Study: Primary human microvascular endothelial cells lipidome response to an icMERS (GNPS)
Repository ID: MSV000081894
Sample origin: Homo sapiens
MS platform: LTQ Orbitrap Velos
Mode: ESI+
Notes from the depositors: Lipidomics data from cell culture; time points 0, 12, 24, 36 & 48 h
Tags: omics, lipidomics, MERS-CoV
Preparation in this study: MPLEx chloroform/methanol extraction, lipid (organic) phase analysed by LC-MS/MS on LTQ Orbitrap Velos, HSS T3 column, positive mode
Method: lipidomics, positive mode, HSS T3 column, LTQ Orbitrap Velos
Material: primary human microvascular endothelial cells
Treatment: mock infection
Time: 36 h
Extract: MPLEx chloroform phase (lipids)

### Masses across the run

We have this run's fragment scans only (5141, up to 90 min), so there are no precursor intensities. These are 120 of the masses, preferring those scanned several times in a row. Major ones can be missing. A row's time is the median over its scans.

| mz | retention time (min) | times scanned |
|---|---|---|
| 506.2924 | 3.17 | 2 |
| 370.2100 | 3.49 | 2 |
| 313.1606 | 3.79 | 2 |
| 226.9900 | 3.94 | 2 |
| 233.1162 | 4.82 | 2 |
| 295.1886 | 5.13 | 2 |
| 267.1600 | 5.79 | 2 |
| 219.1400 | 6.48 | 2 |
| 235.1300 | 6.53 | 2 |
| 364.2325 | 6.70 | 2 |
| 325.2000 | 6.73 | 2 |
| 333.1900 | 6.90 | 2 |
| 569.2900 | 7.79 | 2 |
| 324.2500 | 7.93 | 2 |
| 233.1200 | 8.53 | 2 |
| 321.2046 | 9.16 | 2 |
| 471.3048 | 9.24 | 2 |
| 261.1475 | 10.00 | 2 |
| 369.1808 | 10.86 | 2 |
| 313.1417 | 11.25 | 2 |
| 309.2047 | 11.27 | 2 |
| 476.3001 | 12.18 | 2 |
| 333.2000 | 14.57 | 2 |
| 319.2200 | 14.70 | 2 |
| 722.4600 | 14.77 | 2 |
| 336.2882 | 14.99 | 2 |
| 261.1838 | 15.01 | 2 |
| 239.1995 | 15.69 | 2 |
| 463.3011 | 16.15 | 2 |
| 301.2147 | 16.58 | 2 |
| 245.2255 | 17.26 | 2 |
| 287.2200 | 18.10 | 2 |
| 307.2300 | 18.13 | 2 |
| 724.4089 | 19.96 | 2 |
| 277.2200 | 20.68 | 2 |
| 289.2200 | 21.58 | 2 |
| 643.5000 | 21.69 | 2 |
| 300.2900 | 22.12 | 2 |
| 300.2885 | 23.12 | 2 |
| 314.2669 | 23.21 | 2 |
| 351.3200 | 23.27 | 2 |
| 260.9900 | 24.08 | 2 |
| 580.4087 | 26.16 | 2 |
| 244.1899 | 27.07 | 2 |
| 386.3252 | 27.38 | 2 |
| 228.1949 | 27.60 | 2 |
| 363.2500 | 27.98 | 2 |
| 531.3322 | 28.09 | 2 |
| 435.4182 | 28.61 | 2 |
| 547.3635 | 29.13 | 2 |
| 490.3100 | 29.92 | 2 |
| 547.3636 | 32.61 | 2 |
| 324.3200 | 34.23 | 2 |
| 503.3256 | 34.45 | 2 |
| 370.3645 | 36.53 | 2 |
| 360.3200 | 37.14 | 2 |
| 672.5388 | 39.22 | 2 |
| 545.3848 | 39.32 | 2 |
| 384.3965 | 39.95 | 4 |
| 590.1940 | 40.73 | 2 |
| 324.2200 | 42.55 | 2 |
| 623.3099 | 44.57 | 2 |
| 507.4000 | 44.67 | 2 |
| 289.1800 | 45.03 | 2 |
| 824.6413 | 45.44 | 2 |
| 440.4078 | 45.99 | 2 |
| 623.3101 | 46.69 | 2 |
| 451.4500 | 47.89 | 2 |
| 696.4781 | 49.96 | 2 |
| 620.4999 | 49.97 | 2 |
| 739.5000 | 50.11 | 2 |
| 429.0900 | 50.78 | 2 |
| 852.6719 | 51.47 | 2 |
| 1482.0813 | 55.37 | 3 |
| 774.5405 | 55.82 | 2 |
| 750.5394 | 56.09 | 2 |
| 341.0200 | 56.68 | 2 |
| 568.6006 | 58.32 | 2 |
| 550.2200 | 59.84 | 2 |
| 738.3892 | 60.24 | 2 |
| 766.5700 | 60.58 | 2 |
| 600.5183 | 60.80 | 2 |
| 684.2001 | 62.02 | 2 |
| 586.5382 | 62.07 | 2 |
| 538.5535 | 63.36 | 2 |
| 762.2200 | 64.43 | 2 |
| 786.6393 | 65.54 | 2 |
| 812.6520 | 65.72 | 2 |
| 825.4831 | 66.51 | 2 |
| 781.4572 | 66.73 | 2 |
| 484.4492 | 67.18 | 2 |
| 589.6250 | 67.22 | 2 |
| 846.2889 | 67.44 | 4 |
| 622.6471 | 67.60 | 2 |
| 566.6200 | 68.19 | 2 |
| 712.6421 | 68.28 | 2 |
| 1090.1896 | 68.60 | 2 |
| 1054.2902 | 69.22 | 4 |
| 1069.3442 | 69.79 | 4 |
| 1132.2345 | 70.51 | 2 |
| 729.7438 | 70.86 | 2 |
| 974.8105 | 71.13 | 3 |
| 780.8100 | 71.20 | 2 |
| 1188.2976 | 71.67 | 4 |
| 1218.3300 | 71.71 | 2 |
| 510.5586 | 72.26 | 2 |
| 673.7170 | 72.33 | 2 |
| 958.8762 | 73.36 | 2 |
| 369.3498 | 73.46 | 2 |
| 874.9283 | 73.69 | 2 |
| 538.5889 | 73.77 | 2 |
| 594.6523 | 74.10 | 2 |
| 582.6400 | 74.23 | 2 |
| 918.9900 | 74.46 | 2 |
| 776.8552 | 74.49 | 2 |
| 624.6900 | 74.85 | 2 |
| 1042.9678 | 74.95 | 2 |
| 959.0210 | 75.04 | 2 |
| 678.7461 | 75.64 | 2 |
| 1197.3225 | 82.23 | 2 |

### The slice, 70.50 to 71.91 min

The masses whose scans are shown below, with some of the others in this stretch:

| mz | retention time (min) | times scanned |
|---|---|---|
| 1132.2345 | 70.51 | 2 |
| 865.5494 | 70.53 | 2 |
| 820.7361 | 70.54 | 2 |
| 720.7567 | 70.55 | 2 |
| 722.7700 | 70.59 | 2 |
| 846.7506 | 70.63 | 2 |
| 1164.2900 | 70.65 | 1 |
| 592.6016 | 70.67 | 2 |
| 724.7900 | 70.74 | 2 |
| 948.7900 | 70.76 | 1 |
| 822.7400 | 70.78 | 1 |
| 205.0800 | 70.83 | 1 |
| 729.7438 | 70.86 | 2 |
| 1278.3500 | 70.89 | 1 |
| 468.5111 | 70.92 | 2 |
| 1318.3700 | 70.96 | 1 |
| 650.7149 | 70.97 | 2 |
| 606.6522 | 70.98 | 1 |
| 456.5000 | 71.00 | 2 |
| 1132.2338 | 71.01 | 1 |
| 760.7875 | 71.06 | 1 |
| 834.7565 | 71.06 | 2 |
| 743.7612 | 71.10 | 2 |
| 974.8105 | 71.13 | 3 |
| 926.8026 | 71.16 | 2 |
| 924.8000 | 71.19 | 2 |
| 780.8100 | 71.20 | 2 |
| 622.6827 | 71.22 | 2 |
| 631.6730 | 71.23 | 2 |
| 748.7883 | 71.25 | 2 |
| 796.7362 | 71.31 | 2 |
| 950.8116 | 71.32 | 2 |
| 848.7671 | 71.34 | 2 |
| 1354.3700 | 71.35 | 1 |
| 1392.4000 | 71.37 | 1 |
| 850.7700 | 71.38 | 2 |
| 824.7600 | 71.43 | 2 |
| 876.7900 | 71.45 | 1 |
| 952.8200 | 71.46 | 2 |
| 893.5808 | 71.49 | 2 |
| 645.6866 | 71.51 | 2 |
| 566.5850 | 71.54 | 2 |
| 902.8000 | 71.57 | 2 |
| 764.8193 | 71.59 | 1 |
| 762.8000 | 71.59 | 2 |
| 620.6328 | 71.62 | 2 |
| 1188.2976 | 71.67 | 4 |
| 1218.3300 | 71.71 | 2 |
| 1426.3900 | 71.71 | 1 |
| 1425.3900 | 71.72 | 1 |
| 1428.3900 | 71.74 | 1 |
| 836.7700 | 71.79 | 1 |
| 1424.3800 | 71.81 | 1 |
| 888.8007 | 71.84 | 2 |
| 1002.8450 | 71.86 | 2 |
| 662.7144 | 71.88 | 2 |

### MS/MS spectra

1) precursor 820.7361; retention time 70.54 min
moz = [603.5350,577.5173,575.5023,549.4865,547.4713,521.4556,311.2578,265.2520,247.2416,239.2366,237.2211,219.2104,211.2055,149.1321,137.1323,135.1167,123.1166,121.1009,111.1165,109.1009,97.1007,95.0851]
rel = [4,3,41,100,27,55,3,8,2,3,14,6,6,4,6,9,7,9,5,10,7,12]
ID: [M+NH4]+ of TG 48:2, C51H94O6 (rule-based lipid annotation).
Assigned peaks:
- 95.0851 = C7H11+
- 97.1007 = C7H13+
- 109.1009 = C8H13+
- 111.1165 = C8H15+
- 121.1009 = C9H13+
- 123.1166 = C9H15+
- 135.1167 = C10H15+
- 137.1323 = C10H17+
- 149.1321 = C11H17+
- 211.2055 = C14H27O+
- 219.2104 = C16H27+
- 237.2211 = C16H29O+
- 265.2520 = C18H33O+
- 521.4556 = C33H61O4+
- 547.4713 = C35H63O4+
- 549.4865 = C35H65O4+
- 575.5023 = C37H67O4+

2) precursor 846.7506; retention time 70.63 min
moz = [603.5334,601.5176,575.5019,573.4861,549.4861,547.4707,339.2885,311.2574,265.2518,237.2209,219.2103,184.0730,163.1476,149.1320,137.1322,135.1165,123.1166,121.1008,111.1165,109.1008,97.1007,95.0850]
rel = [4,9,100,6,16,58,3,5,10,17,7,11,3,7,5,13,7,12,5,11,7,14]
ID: Level 3: TG 50:3 | C53H96O6 | [M+NH4]+.
Assigned peaks:
- 95.0850 = C7H11+
- 97.1007 = C7H13+
- 109.1008 = C8H13+
- 111.1165 = C8H15+
- 121.1008 = C9H13+
- 123.1166 = C9H15+
- 135.1165 = C10H15+
- 137.1322 = C10H17+
- 149.1320 = C11H17+
- 219.2103 = C16H27+
- 237.2209 = C16H29O+
- 265.2518 = C18H33O+
- 311.2574 = C19H35O3+
- 547.4707 = C35H63O4+
- 549.4861 = C35H65O4+
- 573.4861 = C37H65O4+
- 575.5019 = C37H67O4+
- 601.5176 = C39H69O4+

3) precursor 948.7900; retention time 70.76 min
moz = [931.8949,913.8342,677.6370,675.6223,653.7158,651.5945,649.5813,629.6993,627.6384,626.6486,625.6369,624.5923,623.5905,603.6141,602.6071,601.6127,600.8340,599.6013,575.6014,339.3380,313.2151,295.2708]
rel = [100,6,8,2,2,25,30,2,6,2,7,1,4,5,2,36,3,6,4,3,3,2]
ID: Best ion formula, uncertain: C61H104NO6+. The selected precursor is its M+2 isotope peak.

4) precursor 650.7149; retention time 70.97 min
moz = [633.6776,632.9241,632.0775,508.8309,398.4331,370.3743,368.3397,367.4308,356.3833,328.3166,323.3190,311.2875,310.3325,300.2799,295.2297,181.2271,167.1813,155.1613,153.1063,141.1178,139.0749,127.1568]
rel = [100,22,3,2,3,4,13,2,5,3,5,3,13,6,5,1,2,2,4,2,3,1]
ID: Unknown.

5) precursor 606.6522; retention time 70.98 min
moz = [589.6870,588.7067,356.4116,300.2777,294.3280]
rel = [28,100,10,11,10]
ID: Reads as inorganic or metal-containing ion.

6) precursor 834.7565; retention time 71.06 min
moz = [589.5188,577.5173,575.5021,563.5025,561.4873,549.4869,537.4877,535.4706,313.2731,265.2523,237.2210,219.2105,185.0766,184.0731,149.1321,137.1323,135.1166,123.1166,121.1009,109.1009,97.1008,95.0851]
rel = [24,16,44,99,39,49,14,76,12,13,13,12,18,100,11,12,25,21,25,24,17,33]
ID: Fragments with one fitting formula: 149.1321 C11H17+, 137.1323 C10H17+, 135.1166 C10H15+, 123.1166 C9H15+, 121.1009 C9H13+, 109.1009 C8H13+, 97.1008 C7H13+, 95.0851 C7H11+.

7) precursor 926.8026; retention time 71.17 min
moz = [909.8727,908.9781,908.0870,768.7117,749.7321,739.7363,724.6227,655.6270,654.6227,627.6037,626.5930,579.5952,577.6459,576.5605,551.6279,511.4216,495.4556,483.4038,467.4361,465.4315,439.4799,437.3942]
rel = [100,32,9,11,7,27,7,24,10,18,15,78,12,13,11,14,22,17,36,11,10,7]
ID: Composition C59H106NO6+; not identified further. The selected precursor is its M+2 isotope peak.

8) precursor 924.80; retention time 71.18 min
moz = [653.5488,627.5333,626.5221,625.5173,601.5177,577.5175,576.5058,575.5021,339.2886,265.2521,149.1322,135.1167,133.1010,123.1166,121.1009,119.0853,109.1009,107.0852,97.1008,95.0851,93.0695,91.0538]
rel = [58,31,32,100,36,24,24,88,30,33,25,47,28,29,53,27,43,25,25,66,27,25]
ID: triacylglycerol; TG 56:6; C59H102O6; [M+NH4]+.
Assigned peaks:
- 91.0538 = C7H7+
- 93.0695 = C7H9+
- 95.0851 = C7H11+
- 97.1008 = C7H13+
- 107.0852 = C8H11+
- 109.1009 = C8H13+
- 119.0853 = C9H11+
- 121.1009 = C9H13+
- 123.1166 = C9H15+
- 133.1010 = C10H13+
- 135.1167 = C10H15+
- 149.1322 = C11H17+
- 265.2521 = C18H33O+
- 339.2886 = C21H39O3+
- 575.5021 = C37H67O4+
- 577.5175 = C37H69O4+
- 601.5177 = C39H69O4+
- 625.5173 = C41H69O4+
- 627.5333 = C41H71O4+
- 653.5488 = C43H73O4+

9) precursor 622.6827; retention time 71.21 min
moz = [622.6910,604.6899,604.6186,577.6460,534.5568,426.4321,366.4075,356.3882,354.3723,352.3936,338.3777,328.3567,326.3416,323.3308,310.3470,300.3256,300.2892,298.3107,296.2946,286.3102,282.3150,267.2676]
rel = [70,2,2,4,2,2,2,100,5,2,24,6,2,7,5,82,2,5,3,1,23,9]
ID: No annotation.

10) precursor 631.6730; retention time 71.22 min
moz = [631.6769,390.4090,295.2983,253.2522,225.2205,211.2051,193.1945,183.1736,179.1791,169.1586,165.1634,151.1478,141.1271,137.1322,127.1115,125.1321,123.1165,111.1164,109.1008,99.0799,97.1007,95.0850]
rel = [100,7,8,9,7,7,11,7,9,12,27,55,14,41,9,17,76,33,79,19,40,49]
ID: Fragments with one fitting formula: 169.1586 C11H21O+, 165.1634 C12H21+, 151.1478 C11H19+, 141.1271 C9H17O+, 137.1322 C10H17+, 127.1115 C8H15O+, 125.1321 C9H17+, 123.1165 C9H15+, 111.1164 C8H15+, 109.1008 C8H13+, 97.1007 C7H13+, 95.0850 C7H11+.

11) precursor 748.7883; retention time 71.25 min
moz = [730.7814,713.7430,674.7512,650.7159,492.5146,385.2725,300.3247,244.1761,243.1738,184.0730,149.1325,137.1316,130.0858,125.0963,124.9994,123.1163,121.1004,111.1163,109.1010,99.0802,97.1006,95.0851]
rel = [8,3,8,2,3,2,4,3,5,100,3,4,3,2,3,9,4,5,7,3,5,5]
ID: Fragments with one fitting formula: 123.1163 C9H15+, 109.1010 C8H13+, 95.0851 C7H11+.

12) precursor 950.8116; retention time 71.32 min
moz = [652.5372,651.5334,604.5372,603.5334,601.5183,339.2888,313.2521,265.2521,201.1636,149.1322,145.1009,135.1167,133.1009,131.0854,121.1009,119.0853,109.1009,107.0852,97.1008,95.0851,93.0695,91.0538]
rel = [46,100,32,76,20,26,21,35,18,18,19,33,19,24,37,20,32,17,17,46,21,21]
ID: triacylglycerol; TG 58:7; C61H104O6; [M+NH4]+.
Assigned peaks:
- 91.0538 = C7H7+
- 93.0695 = C7H9+
- 95.0851 = C7H11+
- 97.1008 = C7H13+
- 107.0852 = C8H11+
- 109.1009 = C8H13+
- 119.0853 = C9H11+
- 121.1009 = C9H13+
- 131.0854 = C10H11+
- 133.1009 = C10H13+
- 135.1167 = C10H15+
- 145.1009 = C11H13+
- 149.1322 = C11H17+
- 201.1636 = C15H21+
- 265.2521 = C18H33O+
- 313.2521 = C22H33O+
- 339.2888 = C21H39O3+
- 601.5183 = C39H69O4+
- 603.5334 = C39H71O4+
- 651.5334 = C43H71O4+

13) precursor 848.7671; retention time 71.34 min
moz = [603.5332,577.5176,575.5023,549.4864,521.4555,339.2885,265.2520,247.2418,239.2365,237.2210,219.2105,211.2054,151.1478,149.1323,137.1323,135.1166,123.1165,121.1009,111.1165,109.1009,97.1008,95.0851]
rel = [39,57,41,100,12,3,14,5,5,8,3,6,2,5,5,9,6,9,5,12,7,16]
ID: triacylglycerol; TG 50:2; C53H98O6; [M+NH4]+. Only the total of carbons and double bonds is known.
Assigned peaks:
- 95.0851 = C7H11+
- 97.1008 = C7H13+
- 109.1009 = C8H13+
- 111.1165 = C8H15+
- 121.1009 = C9H13+
- 123.1165 = C9H15+
- 135.1166 = C10H15+
- 137.1323 = C10H17+
- 149.1323 = C11H17+
- 211.2054 = C14H27O+
- 237.2210 = C16H29O+
- 239.2365 = C16H31O+
- 247.2418 = C18H31+
- 265.2520 = C18H33O+
- 521.4555 = C33H61O4+
- 549.4864 = C35H65O4+
- 575.5023 = C37H67O4+
- 577.5176 = C37H69O4+
- 603.5332 = C39H71O4+

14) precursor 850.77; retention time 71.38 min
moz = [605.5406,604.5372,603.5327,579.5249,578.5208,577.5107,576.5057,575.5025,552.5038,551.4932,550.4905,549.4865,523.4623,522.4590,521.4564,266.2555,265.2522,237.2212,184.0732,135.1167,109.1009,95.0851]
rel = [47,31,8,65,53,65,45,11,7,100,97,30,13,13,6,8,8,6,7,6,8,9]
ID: Best ion formula, uncertain: C53H102NO6+. The selected precursor is its M+2 isotope peak.

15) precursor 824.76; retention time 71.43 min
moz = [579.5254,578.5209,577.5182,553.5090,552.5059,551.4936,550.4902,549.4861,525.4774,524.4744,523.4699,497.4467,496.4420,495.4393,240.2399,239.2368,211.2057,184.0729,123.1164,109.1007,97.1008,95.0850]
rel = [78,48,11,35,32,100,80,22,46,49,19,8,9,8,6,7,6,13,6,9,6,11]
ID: Best ion formula, uncertain: C51H100NO6+. The selected precursor is its M+2 isotope peak.

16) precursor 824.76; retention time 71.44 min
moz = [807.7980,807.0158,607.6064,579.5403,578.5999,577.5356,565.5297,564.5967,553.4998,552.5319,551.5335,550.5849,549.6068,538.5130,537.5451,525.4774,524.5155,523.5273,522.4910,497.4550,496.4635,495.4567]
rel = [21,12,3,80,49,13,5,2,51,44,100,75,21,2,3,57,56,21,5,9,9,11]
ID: Best ion formula, uncertain: C51H100NO6+. The selected precursor is its M+2 isotope peak.

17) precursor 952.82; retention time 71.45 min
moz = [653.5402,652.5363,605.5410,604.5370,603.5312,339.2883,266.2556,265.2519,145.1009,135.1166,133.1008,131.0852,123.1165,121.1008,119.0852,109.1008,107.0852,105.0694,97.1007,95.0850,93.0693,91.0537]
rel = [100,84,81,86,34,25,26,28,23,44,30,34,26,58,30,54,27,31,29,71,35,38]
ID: Composition C61H108NO6+; not identified further. Likely class: Glycerolipids. The selected precursor is its M+2 isotope peak.

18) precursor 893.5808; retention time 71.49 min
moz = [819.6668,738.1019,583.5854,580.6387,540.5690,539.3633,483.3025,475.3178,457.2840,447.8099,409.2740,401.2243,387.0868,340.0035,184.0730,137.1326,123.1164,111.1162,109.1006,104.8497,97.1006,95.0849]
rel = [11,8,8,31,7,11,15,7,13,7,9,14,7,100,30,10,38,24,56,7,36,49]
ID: Fragments with one fitting formula: 137.1326 C10H17+, 123.1164 C9H15+, 111.1162 C8H15+, 109.1006 C8H13+, 97.1006 C7H13+, 95.0849 C7H11+.

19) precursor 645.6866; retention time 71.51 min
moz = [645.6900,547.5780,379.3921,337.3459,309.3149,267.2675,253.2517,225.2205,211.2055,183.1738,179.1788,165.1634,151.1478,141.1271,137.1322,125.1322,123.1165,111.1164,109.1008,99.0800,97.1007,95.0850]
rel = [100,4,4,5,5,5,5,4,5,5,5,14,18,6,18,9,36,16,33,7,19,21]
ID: Fragments with one fitting formula: 165.1634 C12H21+, 151.1478 C11H19+, 141.1271 C9H17O+, 137.1322 C10H17+, 125.1322 C9H17+, 123.1165 C9H15+, 111.1164 C8H15+, 109.1008 C8H13+, 99.0800 C6H11O+, 97.1007 C7H13+, 95.0850 C7H11+.

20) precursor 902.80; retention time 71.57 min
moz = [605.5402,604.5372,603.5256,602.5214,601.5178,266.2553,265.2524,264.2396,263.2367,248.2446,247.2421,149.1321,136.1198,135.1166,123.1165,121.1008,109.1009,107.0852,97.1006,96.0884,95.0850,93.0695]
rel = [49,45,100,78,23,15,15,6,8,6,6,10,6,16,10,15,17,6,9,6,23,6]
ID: Fragments with one fitting formula: 149.1321 C11H17+, 135.1166 C10H15+, 123.1165 C9H15+, 121.1008 C9H13+, 109.1009 C8H13+, 107.0852 C8H11+, 97.1006 C7H13+, 95.0850 C7H11+, 93.0695 C7H9+.

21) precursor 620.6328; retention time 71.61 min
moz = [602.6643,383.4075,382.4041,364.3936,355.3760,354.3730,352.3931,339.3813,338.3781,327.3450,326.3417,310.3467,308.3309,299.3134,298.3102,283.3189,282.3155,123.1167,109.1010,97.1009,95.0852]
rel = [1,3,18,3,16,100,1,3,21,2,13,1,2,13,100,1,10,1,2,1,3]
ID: No confident match or formula.

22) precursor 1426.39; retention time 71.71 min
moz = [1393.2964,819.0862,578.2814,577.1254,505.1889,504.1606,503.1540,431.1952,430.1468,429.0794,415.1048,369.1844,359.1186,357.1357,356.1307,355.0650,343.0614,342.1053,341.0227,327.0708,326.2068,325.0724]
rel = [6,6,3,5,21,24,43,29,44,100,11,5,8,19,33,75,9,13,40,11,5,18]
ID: Reads as siloxane background ion. A better scan would help confirm this.

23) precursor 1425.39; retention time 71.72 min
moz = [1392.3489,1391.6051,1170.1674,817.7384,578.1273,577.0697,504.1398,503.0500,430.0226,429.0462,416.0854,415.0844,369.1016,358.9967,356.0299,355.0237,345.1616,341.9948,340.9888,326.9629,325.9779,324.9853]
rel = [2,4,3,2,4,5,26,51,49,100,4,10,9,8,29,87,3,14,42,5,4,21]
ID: Reads as siloxane background ion. A better scan would help confirm this.

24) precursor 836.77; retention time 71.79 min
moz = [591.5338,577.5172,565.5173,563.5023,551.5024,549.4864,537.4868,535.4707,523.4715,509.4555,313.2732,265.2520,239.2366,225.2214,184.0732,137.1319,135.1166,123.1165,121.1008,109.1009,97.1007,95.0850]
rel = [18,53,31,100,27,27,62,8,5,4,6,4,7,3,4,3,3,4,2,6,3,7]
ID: [M+NH4]+ of TG 49:1, C52H98O6 (rule-based lipid annotation).
Assigned peaks:
- 95.0850 = C7H11+
- 109.1009 = C8H13+
- 123.1165 = C9H15+
- 239.2366 = C16H31O+
- 265.2520 = C18H33O+
- 313.2732 = C19H37O3+
- 509.4555 = C32H61O4+
- 523.4715 = C33H63O4+
- 535.4707 = C34H63O4+
- 537.4868 = C34H65O4+
- 549.4864 = C35H65O4+
- 551.5024 = C35H67O4+
- 563.5023 = C36H67O4+
- 565.5173 = C36H69O4+
- 577.5172 = C37H69O4+
- 591.5338 = C38H71O4+

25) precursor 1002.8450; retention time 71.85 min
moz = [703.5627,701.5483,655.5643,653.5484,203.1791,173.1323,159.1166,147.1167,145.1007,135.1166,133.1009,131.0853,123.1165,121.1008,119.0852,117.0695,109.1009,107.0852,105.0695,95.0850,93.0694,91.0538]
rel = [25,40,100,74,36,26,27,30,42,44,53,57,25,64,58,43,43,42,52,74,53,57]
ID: Level 3: TG 62:9 | C65H108O6 | [M+NH4]+.
Assigned peaks:
- 91.0538 = C7H7+
- 93.0694 = C7H9+
- 95.0850 = C7H11+
- 105.0695 = C8H9+
- 107.0852 = C8H11+
- 109.1009 = C8H13+
- 117.0695 = C9H9+
- 119.0852 = C9H11+
- 121.1008 = C9H13+
- 123.1165 = C9H15+
- 131.0853 = C10H11+
- 133.1009 = C10H13+
- 135.1166 = C10H15+
- 145.1007 = C11H13+
- 147.1167 = C11H15+
- 159.1166 = C12H15+
- 173.1323 = C13H17+
- 203.1791 = C15H23+
- 653.5484 = C43H73O4+
- 655.5643 = C43H75O4+
- 701.5483 = C47H73O4+
- 703.5627 = C47H75O4+

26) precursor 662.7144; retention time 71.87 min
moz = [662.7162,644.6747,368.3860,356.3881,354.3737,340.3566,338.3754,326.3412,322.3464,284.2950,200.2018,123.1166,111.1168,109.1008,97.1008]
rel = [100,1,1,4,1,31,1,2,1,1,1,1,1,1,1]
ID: No annotation.

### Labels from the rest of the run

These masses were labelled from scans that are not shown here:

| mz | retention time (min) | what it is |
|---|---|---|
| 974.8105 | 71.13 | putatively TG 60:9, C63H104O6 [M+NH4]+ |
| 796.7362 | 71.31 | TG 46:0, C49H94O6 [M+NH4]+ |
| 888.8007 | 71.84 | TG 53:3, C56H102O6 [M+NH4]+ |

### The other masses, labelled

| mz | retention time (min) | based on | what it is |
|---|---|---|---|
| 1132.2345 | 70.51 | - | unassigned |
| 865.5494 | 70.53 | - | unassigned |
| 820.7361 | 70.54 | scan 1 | TG 48:2, C51H94O6 [M+NH4]+ |
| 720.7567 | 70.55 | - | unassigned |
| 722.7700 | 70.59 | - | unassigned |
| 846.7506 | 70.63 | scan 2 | TG 50:3, C53H96O6 [M+NH4]+ |
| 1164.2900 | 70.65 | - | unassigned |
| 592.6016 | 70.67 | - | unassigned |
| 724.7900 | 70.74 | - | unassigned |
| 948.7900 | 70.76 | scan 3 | perhaps an isotope peak of C61H104NO6+ |
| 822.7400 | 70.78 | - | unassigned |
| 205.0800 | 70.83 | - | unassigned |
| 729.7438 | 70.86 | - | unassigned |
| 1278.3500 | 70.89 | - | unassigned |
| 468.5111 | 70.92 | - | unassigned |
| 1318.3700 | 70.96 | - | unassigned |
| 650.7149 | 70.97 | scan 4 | unassigned |
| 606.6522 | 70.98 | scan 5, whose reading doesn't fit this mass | unassigned |
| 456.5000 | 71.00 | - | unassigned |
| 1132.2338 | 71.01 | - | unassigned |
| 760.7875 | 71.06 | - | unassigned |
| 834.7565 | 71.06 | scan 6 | unassigned |
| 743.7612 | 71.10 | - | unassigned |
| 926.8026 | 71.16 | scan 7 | perhaps an isotope peak of C59H106NO6+ |
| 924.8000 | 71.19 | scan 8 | TG 56:6, C59H102O6 [M+NH4]+ |
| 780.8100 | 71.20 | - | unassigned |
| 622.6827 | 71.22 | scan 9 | unassigned |
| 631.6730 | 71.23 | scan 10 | unassigned |
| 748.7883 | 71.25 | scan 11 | unassigned |
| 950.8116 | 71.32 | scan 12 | TG 58:7, C61H104O6 [M+NH4]+ |
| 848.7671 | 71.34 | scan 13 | TG 50:2, C53H98O6 [M+NH4]+ |
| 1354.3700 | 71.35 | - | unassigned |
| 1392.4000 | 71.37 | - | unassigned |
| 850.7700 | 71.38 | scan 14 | perhaps an isotope peak of C53H102NO6+ |
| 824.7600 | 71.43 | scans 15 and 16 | perhaps an isotope peak of C51H100NO6+ |
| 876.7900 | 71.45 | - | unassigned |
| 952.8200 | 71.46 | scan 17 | perhaps an isotope peak of C61H108NO6+ |
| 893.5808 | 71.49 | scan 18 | unassigned |
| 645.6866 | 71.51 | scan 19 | unassigned |
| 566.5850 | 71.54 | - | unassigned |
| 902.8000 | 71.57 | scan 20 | unassigned |
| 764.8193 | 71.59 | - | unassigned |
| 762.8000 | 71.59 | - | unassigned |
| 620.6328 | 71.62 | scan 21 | unassigned |
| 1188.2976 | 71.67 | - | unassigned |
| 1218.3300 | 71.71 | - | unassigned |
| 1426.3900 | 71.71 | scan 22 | probably a siloxane background ion |
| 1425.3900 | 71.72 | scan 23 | probably a siloxane background ion |
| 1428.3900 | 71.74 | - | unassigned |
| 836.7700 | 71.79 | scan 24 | TG 49:1, C52H98O6 [M+NH4]+ |
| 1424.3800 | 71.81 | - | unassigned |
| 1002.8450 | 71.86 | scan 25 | TG 62:9, C65H108O6 [M+NH4]+ |
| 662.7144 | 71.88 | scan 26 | unassigned |